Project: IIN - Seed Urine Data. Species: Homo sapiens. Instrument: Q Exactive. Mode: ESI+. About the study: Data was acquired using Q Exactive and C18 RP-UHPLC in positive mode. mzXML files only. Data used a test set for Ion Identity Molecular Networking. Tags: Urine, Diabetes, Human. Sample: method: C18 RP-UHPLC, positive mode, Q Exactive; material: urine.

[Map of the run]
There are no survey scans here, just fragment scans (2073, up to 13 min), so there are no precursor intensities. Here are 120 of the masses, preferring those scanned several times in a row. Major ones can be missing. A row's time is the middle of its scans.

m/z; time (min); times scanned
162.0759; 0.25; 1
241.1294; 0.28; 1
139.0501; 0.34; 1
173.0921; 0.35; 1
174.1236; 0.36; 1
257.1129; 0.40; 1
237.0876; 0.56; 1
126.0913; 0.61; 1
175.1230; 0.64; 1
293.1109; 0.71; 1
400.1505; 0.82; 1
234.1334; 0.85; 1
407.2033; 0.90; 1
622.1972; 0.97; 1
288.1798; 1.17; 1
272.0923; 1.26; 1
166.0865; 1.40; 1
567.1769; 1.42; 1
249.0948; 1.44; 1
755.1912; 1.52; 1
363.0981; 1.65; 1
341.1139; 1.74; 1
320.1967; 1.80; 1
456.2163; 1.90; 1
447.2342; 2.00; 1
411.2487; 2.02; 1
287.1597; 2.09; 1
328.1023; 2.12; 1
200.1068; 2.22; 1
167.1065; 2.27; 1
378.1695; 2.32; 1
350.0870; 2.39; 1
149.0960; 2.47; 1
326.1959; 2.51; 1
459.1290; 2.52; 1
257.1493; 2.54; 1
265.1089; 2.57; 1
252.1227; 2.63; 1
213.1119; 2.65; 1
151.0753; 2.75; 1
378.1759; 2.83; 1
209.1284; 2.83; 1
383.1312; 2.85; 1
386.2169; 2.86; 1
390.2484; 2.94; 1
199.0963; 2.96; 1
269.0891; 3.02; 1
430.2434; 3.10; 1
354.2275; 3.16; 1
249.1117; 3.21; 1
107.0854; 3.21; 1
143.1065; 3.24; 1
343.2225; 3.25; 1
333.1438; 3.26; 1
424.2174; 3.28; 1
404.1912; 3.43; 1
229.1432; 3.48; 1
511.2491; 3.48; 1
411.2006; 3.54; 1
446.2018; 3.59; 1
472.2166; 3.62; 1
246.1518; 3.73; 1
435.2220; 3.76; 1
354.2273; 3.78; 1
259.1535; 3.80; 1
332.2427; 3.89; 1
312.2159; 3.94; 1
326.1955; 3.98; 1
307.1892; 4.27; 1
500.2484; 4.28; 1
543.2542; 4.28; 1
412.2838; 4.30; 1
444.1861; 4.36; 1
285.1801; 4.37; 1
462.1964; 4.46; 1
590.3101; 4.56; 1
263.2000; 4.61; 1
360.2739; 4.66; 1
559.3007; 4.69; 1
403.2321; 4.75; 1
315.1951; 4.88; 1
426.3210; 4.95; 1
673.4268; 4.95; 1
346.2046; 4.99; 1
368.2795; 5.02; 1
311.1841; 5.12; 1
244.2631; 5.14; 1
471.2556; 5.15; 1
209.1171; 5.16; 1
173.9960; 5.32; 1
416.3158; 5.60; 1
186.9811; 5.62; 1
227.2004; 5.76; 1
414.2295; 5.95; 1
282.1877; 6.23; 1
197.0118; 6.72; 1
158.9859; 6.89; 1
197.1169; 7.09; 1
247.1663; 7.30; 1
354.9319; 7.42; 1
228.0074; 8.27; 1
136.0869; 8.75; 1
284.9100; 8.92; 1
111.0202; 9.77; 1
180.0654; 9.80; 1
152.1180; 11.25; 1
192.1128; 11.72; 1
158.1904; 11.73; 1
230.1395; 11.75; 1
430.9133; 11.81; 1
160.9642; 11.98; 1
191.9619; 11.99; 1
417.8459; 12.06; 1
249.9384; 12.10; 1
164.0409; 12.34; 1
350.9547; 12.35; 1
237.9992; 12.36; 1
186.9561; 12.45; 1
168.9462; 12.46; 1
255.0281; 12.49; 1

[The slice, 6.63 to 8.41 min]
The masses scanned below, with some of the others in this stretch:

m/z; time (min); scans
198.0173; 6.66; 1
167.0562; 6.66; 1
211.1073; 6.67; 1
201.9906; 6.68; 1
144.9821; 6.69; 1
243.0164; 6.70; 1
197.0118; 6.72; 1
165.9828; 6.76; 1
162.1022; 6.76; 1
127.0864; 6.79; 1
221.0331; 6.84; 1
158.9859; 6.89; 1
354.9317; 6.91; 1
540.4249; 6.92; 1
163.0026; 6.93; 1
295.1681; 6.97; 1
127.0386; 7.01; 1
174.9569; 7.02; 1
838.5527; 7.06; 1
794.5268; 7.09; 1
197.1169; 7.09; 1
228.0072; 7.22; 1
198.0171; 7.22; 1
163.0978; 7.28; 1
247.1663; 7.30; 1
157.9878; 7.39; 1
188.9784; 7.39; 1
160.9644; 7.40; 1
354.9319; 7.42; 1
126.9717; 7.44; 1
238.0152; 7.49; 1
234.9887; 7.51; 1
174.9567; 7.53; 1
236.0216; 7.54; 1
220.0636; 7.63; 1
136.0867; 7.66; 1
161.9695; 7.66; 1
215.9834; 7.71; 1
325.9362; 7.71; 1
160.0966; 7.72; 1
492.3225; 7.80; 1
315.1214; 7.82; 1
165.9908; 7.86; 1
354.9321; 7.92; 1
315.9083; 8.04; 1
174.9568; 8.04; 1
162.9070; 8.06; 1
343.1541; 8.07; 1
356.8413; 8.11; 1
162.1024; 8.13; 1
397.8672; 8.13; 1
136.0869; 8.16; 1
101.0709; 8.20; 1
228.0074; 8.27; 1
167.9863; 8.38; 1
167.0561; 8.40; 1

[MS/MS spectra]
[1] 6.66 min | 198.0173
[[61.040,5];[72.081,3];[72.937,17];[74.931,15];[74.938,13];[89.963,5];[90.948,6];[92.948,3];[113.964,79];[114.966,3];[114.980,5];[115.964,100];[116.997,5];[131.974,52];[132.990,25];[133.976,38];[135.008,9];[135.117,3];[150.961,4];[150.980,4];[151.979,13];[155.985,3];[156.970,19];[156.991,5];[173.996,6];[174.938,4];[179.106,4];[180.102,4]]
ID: Reads as inorganic or metal-containing ion. Confidence 0.80.

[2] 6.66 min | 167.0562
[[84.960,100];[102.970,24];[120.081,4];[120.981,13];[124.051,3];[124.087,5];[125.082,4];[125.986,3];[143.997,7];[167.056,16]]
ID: Ion C6H7N4O2+, likely [M+H]+ of C6H6N4O2; structure open. Much of the strong signal is not assigned to this ion.

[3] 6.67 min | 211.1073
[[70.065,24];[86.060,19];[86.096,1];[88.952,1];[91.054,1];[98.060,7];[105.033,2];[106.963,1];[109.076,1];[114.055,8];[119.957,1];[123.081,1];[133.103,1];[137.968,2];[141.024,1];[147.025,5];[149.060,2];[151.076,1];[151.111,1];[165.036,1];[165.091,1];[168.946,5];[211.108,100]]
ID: Tentatively Cyclic-Pro-hyp, O=C1C2CC(O)CN2C(=O)C2CCCN12 or a related isomer (C10H14N2O3, [M+H]+). Confidence 0.58. Likely class: Carboxylic acids and derivatives.
Assigned peaks: 211.108 = C10H15N2O3+ (precursor) | 151.076 = C9H11O2+ loss of CH4N2O | 149.060 = C9H9O2+ loss of CH6N2O | 123.081 = C8H11O+ loss of C2H4N2O2 | 114.055 = C5H8NO2+ loss of C5H7NO | 105.033 = C7H5O+ | 98.060 = C5H8NO+ | 91.054 = C7H7+ | 86.096 = C5H12N+ | 86.060 = C4H8NO+ | 70.065 = C4H8N+

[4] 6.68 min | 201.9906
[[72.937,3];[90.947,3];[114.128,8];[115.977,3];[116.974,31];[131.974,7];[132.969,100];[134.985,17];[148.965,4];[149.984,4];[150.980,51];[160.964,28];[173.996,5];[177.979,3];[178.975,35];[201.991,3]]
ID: Reads as inorganic or metal-containing ion. Confidence 0.80.

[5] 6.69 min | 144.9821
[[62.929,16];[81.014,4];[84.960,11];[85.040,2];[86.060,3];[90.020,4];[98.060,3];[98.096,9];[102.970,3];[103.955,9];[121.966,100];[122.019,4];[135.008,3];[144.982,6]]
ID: Reads as inorganic or metal-containing ion. Confidence 0.80.

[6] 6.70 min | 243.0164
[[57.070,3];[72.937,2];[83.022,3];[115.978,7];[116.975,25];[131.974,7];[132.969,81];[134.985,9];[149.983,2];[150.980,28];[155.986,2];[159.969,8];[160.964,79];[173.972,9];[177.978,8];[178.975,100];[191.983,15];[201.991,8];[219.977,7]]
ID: Reads as inorganic or metal-containing ion. Confidence 0.80.

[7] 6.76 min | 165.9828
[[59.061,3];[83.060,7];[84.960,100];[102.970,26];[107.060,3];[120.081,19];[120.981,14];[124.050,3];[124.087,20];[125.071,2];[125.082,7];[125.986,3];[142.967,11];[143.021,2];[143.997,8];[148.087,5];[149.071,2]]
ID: Reads as inorganic or metal-containing ion. A better scan would help confirm this. Confidence 0.78.

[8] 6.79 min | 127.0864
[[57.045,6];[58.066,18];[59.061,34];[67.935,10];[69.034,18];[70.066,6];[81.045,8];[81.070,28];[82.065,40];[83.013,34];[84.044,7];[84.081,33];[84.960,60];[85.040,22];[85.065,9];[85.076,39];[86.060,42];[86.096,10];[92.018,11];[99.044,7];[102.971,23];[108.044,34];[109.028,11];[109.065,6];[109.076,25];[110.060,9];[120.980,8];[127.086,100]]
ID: Ion formula C6H11N2O+; adduct and structure open. Confidence 0.99.
Assigned peaks: 127.086 = C6H11N2O+ (precursor) | 110.060 = C6H8NO+ loss of NH3 | 109.076 = C6H9N2+ loss of H2O | 86.060 = C4H8NO+ loss of C2H3N | 85.076 = C4H9N2+ loss of C2H2O | 85.065 = C5H9O+ loss of CH2N2 | 85.040 = C3H5N2O+ loss of C3H6 | 84.081 = C5H10N+ loss of HNCO | 84.044 = C4H6NO+ loss of C2H5N | 82.065 = C5H8N+ loss of CH3NO | 81.045 = C4H5N2+ loss of C2H6O | 70.066 = C4H8N+ loss of C2H3NO | 69.034 = C4H5O+ loss of C2H6N2 | 59.061 = C2H7N2+ loss of C4H4O | 58.066 = C3H8N+ loss of C3H3NO | 57.045 = C2H5N2+ loss of C4H6O

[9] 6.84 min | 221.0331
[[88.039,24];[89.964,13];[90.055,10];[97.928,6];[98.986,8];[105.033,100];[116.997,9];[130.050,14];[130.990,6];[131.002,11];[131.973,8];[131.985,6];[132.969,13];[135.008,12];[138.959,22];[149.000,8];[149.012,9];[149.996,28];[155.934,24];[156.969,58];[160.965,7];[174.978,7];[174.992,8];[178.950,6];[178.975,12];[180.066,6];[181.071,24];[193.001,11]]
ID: Precursor loses C2H4 to 193.001. Low-mass fragments fit 130.050 C5H8NO3+, 90.055 C3H8NO2+, 88.039 C3H6NO2+. No confident formula. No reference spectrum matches.

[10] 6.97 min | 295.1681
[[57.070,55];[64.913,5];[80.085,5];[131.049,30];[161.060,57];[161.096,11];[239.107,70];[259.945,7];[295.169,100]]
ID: Ion C20H23O2+, likely [M+H]+ of C20H22O2; structure open. Confidence 0.83.
Assigned peaks: 295.169 = C20H23O2+ (precursor) | 239.107 = C16H15O2+ loss of C4H8 | 161.096 = C11H13O+ | 161.060 = C10H9O2+ | 131.049 = C9H7O+ | 57.070 = C4H9+
Candidates for C20H22O2 [M+H]+, with the chance of each: 1-(4-tert-butylphenyl)-3-(4-methoxyphenyl)prop-2-en-1-one, COc1ccc(C=CC(=O)c2ccc(C(C)(C)C)cc2)cc1 (0.53) | 1-(4-tert-butylphenyl)-3-(3-methoxyphenyl)prop-2-en-1-one, COc1cccc(C=CC(=O)c2ccc(C(C)(C)C)cc2)c1 (0.04) | something else (0.43)

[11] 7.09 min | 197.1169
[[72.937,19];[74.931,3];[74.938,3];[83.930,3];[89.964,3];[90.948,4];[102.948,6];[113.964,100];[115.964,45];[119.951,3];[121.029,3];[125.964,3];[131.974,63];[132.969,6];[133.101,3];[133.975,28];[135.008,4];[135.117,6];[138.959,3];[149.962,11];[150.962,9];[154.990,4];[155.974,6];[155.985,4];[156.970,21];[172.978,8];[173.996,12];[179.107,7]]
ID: Best ion formula, uncertain: C11H17O3+. Much of the strong signal is not assigned to this ion.

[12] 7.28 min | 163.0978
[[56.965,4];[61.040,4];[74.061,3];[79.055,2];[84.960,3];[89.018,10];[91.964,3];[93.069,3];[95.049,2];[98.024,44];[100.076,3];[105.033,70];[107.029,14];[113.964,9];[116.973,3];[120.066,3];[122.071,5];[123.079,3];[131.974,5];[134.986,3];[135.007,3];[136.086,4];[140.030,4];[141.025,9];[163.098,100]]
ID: Best ion formula, uncertain: C8H11N4+. A better scan would help confirm this.

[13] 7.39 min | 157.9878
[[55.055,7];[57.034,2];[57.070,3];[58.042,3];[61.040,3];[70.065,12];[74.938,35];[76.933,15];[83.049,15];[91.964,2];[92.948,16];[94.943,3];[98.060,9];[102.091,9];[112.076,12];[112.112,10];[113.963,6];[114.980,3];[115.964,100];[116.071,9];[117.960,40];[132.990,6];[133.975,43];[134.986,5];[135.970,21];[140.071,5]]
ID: Reads as inorganic or metal-containing ion. Confidence 0.80.

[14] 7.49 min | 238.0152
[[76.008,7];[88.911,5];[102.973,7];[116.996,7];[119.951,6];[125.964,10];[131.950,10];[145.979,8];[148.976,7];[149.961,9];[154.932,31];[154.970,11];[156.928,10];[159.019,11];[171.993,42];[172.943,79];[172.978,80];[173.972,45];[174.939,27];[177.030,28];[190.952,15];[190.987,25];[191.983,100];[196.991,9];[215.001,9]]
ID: Reads as inorganic or metal-containing ion. Confidence 0.80.

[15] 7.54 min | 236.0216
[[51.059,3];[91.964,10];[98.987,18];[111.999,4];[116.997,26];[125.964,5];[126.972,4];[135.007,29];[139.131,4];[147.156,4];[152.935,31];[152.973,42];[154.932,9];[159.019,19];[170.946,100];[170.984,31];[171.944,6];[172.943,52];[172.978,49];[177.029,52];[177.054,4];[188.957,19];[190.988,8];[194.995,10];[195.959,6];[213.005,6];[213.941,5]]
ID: Reads as inorganic or metal-containing ion. Confidence 0.80.

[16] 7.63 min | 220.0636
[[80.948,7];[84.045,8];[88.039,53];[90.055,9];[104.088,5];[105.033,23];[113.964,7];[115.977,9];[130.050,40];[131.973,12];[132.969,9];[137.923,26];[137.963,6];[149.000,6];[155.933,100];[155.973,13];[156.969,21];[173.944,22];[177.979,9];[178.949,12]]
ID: Best ion formula, uncertain: C8H14NO4S+. This spectrum alone may not be enough to confirm it. Much of the strong signal is not assigned to this ion.

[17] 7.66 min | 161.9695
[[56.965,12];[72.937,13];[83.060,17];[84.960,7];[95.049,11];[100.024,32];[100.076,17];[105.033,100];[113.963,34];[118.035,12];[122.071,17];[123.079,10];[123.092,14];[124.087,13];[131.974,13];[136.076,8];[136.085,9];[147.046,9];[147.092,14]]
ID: No confident formula. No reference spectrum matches.

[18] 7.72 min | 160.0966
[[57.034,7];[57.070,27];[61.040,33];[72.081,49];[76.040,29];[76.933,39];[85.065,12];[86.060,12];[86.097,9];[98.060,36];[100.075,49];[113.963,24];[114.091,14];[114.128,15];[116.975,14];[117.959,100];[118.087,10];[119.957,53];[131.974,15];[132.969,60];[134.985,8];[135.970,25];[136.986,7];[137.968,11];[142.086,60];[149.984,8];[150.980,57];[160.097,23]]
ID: Ion formula C7H14NO3+; adduct and structure open. A better scan would help confirm this. Much of the strong signal is not assigned to this ion.

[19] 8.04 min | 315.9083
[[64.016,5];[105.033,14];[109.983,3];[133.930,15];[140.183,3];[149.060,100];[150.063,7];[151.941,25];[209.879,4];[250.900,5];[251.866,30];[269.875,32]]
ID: Reads as inorganic or metal-containing ion. Confidence 0.80.

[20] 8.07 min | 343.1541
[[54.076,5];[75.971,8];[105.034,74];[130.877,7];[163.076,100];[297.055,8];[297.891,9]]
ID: [M+H]+ of C20H22O5; best candidate, uncertain: Di(propylene glycol) dibenzoate, CC(COCC(C)OC(=O)c1ccccc1)OC(=O)c1ccccc1. Confidence 0.57.
Assigned peaks: 163.076 = C10H11O2+ | 105.034 = C7H5O+
Candidates for C20H22O5 [M+H]+, with the chance of each: Di(propylene glycol) dibenzoate, CC(COCC(C)OC(=O)c1ccccc1)OC(=O)c1ccccc1 (0.57) | 3-(3-benzoyloxypropoxy)propyl benzoate, O=C(OCCCOCCCOC(=O)c1ccccc1)c1ccccc1 (0.17) | 2-(2-benzoyloxypropoxy)propyl benzoate, CC(COC(=O)c1ccccc1)OCC(C)OC(=O)c1ccccc1 (0.11) | 3-(2-benzoyloxypropoxy)propyl benzoate, CC(COCCCOC(=O)c1ccccc1)OC(=O)c1ccccc1 (0.08) | something else (0.07)

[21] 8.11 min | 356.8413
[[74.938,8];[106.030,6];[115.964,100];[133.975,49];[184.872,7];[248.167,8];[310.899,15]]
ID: Reads as inorganic or metal-containing ion. Confidence 0.80.

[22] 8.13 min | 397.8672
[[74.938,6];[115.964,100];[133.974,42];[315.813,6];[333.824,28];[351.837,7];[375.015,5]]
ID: Reads as inorganic or metal-containing ion. Confidence 0.80.

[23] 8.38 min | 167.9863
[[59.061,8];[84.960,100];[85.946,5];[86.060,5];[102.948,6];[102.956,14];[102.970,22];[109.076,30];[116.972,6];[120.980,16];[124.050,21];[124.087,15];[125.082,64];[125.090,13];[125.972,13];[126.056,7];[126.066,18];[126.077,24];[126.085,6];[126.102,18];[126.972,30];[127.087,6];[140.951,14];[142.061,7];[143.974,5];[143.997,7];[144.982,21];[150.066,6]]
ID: No confident formula. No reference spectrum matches.

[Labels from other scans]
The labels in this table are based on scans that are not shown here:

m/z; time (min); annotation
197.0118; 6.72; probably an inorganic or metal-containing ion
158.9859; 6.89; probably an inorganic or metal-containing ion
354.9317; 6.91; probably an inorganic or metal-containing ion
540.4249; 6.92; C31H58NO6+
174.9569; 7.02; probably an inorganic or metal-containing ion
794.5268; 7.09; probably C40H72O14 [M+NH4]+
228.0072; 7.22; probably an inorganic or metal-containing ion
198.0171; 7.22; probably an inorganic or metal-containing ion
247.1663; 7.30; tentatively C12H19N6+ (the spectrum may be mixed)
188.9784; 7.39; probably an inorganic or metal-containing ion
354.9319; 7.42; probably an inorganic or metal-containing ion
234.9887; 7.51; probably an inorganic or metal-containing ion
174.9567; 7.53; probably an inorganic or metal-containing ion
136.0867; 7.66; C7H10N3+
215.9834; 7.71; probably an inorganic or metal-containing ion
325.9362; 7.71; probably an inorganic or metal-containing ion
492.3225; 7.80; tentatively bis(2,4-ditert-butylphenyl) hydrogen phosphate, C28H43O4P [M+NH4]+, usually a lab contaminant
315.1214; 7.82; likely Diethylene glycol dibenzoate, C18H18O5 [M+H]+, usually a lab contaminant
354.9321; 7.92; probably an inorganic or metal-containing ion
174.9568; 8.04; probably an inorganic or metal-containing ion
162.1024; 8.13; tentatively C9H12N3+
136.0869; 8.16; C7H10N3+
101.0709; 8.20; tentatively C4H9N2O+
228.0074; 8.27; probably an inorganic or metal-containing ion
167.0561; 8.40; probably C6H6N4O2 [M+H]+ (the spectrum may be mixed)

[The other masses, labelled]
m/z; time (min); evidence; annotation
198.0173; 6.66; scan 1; probably an inorganic or metal-containing ion
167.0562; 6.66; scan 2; probably C6H6N4O2 [M+H]+ (the spectrum may be mixed)
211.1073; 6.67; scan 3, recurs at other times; tentatively Cyclic-Pro-hyp or an isomer, C10H14N2O3 [M+H]+ (perhaps background, or a peak's tail)
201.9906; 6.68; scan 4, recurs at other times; probably an inorganic or metal-containing ion (perhaps background, or a peak's tail)
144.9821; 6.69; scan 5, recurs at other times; probably an inorganic or metal-containing ion (perhaps background, or a peak's tail)
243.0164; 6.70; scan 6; probably an inorganic or metal-containing ion
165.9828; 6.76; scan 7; probably an inorganic or metal-containing ion
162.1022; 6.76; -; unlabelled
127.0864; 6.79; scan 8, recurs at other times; C6H11N2O+ (perhaps background, or a peak's tail)
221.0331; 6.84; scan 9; unlabelled
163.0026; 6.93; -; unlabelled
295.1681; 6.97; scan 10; probably C20H22O2 [M+H]+
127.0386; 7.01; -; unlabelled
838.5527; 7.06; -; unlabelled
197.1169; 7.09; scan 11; tentatively C11H17O3+ (the spectrum may be mixed)
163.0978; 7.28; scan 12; tentatively C8H11N4+
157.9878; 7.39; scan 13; probably an inorganic or metal-containing ion
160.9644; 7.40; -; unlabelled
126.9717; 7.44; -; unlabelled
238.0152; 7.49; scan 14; probably an inorganic or metal-containing ion
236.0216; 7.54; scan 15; probably an inorganic or metal-containing ion
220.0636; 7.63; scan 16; tentatively C8H14NO4S+ (the spectrum may be mixed)
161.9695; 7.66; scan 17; unlabelled
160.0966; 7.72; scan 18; probably C7H14NO3+ (the spectrum may be mixed)
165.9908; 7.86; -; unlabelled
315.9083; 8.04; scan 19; probably an inorganic or metal-containing ion
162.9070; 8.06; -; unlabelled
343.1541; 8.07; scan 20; tentatively Di(propylene glycol) dibenzoate, C20H22O5 [M+H]+, usually a lab contaminant
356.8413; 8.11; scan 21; probably an inorganic or metal-containing ion
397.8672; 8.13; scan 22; probably an inorganic or metal-containing ion
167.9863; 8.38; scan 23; unlabelled